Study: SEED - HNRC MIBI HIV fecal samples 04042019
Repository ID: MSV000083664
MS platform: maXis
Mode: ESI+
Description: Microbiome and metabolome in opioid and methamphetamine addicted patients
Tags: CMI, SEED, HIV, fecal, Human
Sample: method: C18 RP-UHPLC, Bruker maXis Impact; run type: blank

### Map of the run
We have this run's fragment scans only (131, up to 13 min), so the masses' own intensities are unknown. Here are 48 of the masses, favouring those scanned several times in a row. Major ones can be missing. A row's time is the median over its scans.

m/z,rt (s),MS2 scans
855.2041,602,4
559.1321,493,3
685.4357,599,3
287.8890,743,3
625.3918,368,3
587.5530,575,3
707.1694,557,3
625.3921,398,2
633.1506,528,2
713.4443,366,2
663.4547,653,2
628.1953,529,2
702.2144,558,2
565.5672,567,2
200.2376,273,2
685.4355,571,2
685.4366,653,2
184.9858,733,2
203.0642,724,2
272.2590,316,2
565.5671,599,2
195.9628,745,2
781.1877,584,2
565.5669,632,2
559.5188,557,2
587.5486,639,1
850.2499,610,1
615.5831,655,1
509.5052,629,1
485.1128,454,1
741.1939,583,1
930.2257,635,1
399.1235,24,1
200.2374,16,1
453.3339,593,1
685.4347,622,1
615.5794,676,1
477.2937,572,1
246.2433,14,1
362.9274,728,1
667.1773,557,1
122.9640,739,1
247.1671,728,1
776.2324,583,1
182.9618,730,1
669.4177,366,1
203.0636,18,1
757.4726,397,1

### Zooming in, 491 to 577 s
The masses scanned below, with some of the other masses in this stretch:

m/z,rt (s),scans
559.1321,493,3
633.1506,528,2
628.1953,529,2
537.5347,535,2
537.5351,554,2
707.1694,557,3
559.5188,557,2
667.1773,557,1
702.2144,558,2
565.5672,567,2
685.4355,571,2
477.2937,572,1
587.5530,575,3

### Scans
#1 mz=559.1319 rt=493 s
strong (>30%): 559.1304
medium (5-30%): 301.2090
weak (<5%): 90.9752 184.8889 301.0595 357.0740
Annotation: Reads as siloxane background ion. This scan alone may not settle the call. Confidence 0.93.

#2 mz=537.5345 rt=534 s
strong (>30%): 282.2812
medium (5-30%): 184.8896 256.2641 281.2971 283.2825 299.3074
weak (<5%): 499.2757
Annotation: Tentatively N-[2-(hexadecanoylamino)ethyl]hexadecanamide, CCCCCCCCCCCCCCCC(=O)NCCNC(=O)CCCCCCCCCCCCCCC or a related isomer (C34H68N2O2, [M+H]+). Confidence 0.52.
Chance of each structure for C34H68N2O2 [M+H]+: N-[2-(hexadecanoylamino)ethyl]hexadecanamide, CCCCCCCCCCCCCCCC(=O)NCCNC(=O)CCCCCCCCCCCCCCC, p=41%; none of these, p=59%
Peak assignments: 256.2641: C16H34NO+; 281.2971: C18H37N2+; 282.2812: C18H36NO+; 299.3074: C18H39N2O+

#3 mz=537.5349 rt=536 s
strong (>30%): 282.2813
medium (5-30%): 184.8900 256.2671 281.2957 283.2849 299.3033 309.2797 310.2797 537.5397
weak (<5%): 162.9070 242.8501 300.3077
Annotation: Ion formula probably C34H69N2O2+. This scan alone may not settle the call.

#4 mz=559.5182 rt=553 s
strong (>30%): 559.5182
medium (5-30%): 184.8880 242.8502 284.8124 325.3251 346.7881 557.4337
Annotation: Composition C34H68N2NaO2+; not identified further. Another ion of the same compound would help confirm this.

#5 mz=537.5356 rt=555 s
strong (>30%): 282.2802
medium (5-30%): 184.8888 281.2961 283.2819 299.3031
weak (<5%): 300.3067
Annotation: Tentatively N-[2-(hexadecanoylamino)ethyl]hexadecanamide, CCCCCCCCCCCCCCCC(=O)NCCNC(=O)CCCCCCCCCCCCCCC or a related isomer (C34H68N2O2, [M+H]+). Confidence 0.67.
Peak assignments: 281.2961: C18H37N2+; 282.2802: C18H36NO+; 299.3031: C18H39N2O+

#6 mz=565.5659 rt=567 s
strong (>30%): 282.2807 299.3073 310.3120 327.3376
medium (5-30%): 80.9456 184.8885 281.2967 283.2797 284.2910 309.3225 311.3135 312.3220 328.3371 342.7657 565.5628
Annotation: Likely N-[2-(hexadecanoylamino)ethyl]octadecanamide, CCCCCCCCCCCCCCCCCC(=O)NCCNC(=O)CCCCCCCCCCCCCCC or a close isomer (C36H72N2O2, [M+H]+). Confidence 0.73.
Peak assignments: 281.2967: C18H37N2+; 282.2807: C18H36NO+; 299.3073: C18H39N2O+; 310.3120: C20H40NO+; 327.3376: C20H43N2O+; 565.5628: precursor

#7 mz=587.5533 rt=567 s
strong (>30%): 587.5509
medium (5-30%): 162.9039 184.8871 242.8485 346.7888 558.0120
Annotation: Composition C36H72N2NaO2+; not identified further. Another ion of the same compound would help confirm this.

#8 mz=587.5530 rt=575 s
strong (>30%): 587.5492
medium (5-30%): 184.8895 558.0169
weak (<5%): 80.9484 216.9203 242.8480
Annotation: Reads as inorganic or metal-containing ion. This scan alone may not settle the call. Confidence 0.75.

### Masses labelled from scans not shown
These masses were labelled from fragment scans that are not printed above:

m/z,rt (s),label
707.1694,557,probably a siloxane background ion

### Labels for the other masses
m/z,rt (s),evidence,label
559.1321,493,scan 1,probably a siloxane background ion
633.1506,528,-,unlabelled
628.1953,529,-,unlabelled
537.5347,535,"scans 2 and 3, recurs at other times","tentatively N-[2-(hexadecanoylamino)ethyl]hexadecanamide or an isomer, C34H68N2O2 [M+H]+, usually a lab contaminant (perhaps background, or a peak's tail)"
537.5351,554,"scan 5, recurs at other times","tentatively N-[2-(hexadecanoylamino)ethyl]hexadecanamide or an isomer, C34H68N2O2 [M+H]+, usually a lab contaminant (perhaps background, or a peak's tail)"
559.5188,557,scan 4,probably C34H68N2NaO2+
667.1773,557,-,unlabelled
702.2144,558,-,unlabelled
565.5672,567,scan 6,"likely N-[2-(hexadecanoylamino)ethyl]octadecanamide or an isomer, C36H72N2O2 [M+H]+, usually a lab contaminant"
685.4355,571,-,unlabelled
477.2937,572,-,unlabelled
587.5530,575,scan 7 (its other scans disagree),probably C36H72N2NaO2+